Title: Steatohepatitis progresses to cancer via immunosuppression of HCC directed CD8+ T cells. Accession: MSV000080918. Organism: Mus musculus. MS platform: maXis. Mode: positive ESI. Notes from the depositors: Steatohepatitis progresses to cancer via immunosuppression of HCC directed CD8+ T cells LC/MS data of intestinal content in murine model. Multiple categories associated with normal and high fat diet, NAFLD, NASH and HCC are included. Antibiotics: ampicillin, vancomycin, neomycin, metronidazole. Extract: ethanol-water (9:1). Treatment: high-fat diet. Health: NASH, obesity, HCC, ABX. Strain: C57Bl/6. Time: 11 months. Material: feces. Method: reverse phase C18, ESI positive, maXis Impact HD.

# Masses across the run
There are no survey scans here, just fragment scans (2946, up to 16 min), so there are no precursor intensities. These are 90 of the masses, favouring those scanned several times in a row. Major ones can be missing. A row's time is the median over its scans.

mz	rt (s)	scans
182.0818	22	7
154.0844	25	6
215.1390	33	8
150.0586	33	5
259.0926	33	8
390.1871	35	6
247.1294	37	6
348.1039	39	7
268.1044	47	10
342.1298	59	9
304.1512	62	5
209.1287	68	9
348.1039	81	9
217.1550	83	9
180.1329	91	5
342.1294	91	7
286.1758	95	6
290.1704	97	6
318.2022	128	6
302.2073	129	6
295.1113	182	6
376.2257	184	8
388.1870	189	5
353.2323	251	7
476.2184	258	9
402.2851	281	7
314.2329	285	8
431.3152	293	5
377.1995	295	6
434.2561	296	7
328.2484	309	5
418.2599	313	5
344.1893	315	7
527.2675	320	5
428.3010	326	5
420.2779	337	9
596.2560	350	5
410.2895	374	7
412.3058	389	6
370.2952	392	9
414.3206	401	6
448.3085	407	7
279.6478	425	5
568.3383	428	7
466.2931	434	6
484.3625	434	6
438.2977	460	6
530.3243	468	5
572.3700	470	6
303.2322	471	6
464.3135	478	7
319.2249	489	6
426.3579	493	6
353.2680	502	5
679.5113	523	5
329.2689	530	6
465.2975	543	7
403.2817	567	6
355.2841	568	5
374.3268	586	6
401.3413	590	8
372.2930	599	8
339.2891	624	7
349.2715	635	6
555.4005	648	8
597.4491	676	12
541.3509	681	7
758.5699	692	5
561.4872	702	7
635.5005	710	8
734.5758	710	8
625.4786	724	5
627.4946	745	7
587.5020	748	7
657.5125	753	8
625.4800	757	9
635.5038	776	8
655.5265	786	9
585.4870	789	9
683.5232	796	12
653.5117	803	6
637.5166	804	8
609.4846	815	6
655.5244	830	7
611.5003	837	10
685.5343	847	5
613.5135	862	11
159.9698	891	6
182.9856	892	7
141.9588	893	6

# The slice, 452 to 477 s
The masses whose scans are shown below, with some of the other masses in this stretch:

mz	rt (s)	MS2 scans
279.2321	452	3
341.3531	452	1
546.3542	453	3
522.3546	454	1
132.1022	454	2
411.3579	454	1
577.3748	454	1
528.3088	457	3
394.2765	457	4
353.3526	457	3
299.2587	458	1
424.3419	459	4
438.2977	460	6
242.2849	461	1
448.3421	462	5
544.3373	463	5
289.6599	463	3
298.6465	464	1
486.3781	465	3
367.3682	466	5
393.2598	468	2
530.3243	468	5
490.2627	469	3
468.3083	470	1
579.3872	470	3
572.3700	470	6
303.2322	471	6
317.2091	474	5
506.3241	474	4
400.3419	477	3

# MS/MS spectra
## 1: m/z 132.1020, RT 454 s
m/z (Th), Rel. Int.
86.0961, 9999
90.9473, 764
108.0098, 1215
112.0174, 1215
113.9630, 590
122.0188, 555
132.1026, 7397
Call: Likely formula C6H13NO2 ([M+H]+, ion C6H14NO2+). Estimated probability 0.99.
Peak assignments: 86.0961 C5H12N+ | 132.1026 precursor
Candidates for C6H13NO2 [M+H]+, with the chance of each: 0.21 Isoleucine, CCC(C)C(N)C(=O)O | 0.05 Leucine, CC(C)CC(N)C(=O)O | 0.74 none of these

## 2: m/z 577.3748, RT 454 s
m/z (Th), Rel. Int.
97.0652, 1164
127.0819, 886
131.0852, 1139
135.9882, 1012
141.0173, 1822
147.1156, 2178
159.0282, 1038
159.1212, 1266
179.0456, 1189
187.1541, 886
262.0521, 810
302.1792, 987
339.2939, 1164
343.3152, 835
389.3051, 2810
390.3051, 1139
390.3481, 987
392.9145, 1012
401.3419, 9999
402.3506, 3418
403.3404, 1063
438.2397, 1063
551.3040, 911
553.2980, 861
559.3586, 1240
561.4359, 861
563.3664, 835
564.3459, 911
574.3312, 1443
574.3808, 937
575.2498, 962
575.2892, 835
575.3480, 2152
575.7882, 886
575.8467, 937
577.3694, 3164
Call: Tentative composition C33H53O8+. Estimated probability 0.63.
Peak assignments: 97.0652 C6H9O+ | 131.0852 C10H11+ | 141.0173 C6H5O4+ | 159.0282 C6H7O5+ | 389.3051 C25H41O3+ | 401.3419 C27H45O2+ | 402.3506 C27H46O2+• | 403.3404 C23H47O5+ | 577.3694 precursor

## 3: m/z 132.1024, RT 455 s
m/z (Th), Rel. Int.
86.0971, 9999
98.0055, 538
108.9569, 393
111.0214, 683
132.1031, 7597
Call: Likely formula C6H13NO2 ([M+H]+, ion C6H14NO2+). Estimated probability 0.83.
Peak assignments: 86.0971 C5H12N+ | 132.1031 precursor
Candidates for C6H13NO2 [M+H]+, with the chance of each: 0.29 Isoleucine, CCC(C)C(N)C(=O)O | 0.04 Leucine, CC(C)CC(N)C(=O)O | 0.67 none of these

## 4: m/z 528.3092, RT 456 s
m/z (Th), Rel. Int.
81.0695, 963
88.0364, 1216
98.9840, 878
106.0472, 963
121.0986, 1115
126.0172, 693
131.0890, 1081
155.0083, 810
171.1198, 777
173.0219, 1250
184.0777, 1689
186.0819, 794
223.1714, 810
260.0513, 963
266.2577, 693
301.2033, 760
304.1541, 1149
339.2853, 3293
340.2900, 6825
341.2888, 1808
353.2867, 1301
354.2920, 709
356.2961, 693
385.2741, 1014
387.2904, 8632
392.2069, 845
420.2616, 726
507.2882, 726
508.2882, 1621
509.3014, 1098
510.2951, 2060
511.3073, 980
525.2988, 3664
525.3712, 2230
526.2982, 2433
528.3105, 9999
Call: Tentative composition C27H47NO7P+.

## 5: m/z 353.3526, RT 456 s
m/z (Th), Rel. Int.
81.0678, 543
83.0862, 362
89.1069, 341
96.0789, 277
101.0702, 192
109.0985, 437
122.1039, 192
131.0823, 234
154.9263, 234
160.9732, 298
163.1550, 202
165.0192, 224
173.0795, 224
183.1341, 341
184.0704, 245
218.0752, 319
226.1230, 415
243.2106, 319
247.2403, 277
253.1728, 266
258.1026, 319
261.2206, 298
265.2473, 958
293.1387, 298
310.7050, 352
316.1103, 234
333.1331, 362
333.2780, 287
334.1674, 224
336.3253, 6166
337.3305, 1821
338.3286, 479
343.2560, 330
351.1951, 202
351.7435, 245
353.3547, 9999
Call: Likely formula C22H44N2O ([M+H]+, ion C22H45N2O+). Estimated probability 0.99.
Peak assignments: 83.0862 C6H11+ | 89.1069 C4H13N2+ | 336.3253 C22H42NO+ | 353.3547 precursor

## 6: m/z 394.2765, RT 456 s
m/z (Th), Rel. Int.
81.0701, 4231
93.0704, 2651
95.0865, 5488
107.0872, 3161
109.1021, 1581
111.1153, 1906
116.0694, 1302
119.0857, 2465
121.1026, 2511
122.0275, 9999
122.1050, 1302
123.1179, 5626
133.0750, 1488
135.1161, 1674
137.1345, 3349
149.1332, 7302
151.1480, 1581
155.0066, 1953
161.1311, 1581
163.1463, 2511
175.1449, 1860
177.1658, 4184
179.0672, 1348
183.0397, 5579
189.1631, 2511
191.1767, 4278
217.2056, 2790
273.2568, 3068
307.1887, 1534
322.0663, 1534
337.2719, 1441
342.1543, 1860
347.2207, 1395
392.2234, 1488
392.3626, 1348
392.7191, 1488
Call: Likely formula C23H39NO2S ([M+H]+, ion C23H40NO2S+).

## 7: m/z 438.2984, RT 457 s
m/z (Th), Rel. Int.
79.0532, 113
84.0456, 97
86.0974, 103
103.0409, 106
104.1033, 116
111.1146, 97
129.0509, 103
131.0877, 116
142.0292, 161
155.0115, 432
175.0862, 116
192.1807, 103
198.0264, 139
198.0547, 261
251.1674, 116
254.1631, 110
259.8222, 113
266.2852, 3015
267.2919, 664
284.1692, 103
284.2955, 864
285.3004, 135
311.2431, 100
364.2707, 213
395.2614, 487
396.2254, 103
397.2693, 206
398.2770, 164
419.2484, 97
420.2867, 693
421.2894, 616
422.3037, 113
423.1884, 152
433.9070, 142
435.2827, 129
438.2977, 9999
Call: Tentatively the lipid LPE O-16:1 (C21H44NO6P, [M+H]+). Estimated probability 0.58.
Peak assignments: 266.2852 C18H36N+ | 284.2955 C18H38NO+ | 397.2693 C19H42O6P+ | 420.2867 C21H43NO5P+ | 438.2977 precursor

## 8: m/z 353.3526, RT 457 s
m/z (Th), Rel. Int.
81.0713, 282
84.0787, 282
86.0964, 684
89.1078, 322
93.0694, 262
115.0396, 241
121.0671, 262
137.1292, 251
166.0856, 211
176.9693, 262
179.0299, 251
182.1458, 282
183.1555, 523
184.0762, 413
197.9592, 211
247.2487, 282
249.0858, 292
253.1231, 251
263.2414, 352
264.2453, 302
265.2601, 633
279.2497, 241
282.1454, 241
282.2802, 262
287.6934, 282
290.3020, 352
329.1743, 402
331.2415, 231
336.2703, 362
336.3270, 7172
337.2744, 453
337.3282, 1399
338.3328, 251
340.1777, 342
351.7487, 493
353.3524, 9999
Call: Likely formula C22H44N2O ([M+H]+, ion C22H45N2O+). Estimated probability 0.97.
Peak assignments: 86.0964 C5H12N+ | 89.1078 C4H13N2+ | 336.3270 C22H42NO+ | 353.3524 precursor

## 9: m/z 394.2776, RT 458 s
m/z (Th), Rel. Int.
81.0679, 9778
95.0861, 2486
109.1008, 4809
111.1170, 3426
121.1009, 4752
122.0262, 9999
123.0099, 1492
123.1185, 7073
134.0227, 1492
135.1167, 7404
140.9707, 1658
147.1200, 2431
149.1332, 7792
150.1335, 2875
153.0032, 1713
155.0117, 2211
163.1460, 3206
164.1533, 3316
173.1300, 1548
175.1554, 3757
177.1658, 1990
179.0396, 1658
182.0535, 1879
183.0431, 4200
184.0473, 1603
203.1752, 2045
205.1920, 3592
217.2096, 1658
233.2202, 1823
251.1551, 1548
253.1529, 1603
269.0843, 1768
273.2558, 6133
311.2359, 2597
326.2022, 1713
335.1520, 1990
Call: Tentative composition C23H40NO2S+.

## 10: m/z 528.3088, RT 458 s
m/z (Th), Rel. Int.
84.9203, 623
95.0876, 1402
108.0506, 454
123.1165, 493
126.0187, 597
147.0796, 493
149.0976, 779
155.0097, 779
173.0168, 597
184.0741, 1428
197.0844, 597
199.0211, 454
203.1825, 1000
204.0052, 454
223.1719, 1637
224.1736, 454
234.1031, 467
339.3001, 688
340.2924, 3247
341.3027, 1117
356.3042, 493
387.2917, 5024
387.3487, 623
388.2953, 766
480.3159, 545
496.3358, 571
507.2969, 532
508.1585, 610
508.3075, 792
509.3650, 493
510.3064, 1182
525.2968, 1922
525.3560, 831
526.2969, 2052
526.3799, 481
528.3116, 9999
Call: Tentative composition C27H47NO7P+. A better scan would help confirm this.

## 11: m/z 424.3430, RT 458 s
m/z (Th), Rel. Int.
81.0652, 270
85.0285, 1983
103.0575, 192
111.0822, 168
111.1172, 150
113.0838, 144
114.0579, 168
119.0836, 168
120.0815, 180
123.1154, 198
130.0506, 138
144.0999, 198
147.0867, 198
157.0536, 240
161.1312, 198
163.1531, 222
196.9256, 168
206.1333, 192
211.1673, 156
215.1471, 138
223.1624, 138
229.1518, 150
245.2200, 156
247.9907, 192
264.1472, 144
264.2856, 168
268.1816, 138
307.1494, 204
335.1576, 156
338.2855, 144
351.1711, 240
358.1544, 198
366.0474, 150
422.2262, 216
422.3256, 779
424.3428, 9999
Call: Tentative composition C25H46NO4+.

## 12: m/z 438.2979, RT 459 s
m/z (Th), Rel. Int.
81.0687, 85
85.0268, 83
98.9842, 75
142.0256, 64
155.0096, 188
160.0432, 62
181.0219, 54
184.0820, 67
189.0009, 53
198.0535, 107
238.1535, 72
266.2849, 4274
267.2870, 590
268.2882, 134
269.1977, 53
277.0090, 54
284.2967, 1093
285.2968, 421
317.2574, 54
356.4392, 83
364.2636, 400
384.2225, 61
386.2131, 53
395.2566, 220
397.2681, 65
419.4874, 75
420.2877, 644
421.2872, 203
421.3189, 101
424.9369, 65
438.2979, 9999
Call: Tentatively the lipid LPE O-16:1 (C21H44NO6P, [M+H]+). A better scan would help confirm this. Estimated probability 0.54.
Peak assignments: 155.0096 C3H8O5P+ | 266.2849 C18H36N+ | 395.2566 C19H40O6P+ | 420.2877 C21H43NO5P+ | 438.2979 precursor

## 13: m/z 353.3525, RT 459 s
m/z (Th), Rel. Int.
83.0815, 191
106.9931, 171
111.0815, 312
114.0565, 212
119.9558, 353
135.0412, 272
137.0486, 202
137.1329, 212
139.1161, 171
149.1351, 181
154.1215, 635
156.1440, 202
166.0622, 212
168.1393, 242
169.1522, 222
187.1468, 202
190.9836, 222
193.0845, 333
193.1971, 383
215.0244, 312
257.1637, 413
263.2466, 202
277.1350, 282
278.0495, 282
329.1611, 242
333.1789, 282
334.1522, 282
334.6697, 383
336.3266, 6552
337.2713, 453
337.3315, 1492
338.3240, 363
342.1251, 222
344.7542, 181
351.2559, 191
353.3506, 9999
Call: Likely formula C22H44N2O ([M+H]+, ion C22H45N2O+). Estimated probability 0.86.
Peak assignments: 336.3266 C22H42NO+ | 353.3506 precursor

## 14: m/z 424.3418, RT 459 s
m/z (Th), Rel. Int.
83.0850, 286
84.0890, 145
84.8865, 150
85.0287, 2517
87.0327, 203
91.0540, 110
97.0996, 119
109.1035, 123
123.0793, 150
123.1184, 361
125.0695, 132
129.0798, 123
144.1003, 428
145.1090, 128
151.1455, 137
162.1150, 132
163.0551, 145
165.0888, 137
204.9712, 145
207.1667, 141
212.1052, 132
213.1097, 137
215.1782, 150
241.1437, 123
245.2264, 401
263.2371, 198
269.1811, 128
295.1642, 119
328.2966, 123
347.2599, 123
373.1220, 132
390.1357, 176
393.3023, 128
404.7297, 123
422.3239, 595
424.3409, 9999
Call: Ion formula C25H46NO4+; adduct and structure open. Estimated probability 1.00. Likely class: Fatty Acyls.
Peak assignments: 83.0850 C6H11+ | 85.0287 C4H5O2+ | 91.0540 C7H7+ | 215.1782 C16H23+ | 241.1437 C13H21O4+ | 245.2264 C18H29+ | 263.2371 C18H31O+ | 347.2599 C22H35O3+ | 424.3409 precursor

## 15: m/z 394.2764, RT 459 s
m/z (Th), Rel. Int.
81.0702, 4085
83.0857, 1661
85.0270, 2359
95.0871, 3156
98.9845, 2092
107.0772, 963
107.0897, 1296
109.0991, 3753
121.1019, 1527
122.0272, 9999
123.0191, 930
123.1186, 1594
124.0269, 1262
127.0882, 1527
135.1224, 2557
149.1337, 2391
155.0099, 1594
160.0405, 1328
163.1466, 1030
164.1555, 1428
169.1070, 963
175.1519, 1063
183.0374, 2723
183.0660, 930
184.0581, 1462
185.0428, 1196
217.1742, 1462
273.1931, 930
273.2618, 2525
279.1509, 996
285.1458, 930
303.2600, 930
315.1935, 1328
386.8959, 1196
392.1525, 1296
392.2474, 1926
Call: Tentative composition C23H40NO2S+.

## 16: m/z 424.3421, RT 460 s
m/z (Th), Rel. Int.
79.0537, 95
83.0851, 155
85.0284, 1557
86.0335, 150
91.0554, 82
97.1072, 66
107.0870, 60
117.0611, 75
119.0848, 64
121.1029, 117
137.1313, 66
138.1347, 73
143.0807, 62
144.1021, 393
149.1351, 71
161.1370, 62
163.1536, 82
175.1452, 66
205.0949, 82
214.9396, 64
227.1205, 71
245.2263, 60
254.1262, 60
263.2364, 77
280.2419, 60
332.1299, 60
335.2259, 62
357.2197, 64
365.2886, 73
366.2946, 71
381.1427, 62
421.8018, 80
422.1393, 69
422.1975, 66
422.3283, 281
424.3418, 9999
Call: Ion formula C25H46NO4+; adduct and structure open. Estimated probability 0.99. Likely class: Fatty Acyls.
Peak assignments: 79.0537 C6H7+ | 83.0851 C6H11+ | 85.0284 C4H5O2+ | 119.0848 C9H11+ | 144.1021 C7H14NO2+ | 263.2364 C18H31O+ | 424.3418 precursor

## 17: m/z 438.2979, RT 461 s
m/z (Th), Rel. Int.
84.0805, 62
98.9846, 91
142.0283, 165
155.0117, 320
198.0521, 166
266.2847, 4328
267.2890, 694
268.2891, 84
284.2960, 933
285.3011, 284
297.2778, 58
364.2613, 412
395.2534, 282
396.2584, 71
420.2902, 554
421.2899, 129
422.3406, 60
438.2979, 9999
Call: C21H44NO6P, [M+H]+: LPE O-16:1 or an isomer (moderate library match).
Peak assignments: 84.0805 C5H10N+ | 98.9846 H4O4P+ | 198.0521 C5H13NO5P+ | 266.2847 C18H36N+ | 284.2960 C18H38NO+ | 364.2613 C18H39NO4P+ | 438.2979 precursor

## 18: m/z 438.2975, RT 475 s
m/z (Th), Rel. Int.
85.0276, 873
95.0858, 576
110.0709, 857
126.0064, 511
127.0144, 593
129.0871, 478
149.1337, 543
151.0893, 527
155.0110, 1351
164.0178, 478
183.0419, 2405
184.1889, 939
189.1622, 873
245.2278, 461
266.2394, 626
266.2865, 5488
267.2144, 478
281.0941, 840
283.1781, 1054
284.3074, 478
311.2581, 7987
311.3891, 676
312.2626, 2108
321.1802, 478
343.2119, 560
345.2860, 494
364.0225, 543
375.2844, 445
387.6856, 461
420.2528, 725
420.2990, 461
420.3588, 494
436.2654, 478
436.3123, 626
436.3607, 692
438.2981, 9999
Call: Ion formula C23H45KNO4+; adduct and structure open. Another ion of the same compound would help confirm this. Estimated probability 0.92.
Peak assignments: 85.0276 C4H5O2+ | 95.0858 C7H11+ | 155.0110 C5H8KO3+ | 183.0419 C7H12KO3+ | 311.2581 C19H35O3+ | 438.2981 precursor

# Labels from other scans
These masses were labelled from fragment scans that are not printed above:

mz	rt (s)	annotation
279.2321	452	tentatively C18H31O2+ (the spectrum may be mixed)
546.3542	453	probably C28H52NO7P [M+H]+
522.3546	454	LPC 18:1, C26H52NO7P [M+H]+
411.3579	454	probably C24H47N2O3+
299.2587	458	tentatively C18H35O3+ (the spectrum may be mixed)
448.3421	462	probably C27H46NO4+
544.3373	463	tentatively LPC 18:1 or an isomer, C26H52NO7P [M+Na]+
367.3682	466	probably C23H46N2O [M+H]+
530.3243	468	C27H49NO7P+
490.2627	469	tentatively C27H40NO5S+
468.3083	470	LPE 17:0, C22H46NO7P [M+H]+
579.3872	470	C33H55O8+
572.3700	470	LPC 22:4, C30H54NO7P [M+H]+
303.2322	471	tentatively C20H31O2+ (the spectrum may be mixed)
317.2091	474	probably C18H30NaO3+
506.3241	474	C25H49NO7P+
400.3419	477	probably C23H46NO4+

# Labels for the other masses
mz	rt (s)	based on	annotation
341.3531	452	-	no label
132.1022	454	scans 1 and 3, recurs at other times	probably C6H13NO2 [M+H]+ (perhaps background, or a peak's tail)
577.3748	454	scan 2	tentatively C33H53O8+
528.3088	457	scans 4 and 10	tentatively C27H47NO7P+
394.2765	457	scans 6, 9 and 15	probably C23H39NO2S [M+H]+
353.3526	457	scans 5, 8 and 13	probably C22H44N2O [M+H]+
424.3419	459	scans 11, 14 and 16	tentatively C25H46NO4+
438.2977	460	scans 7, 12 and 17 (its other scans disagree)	tentatively LPE O-16:1, C21H44NO6P [M+H]+
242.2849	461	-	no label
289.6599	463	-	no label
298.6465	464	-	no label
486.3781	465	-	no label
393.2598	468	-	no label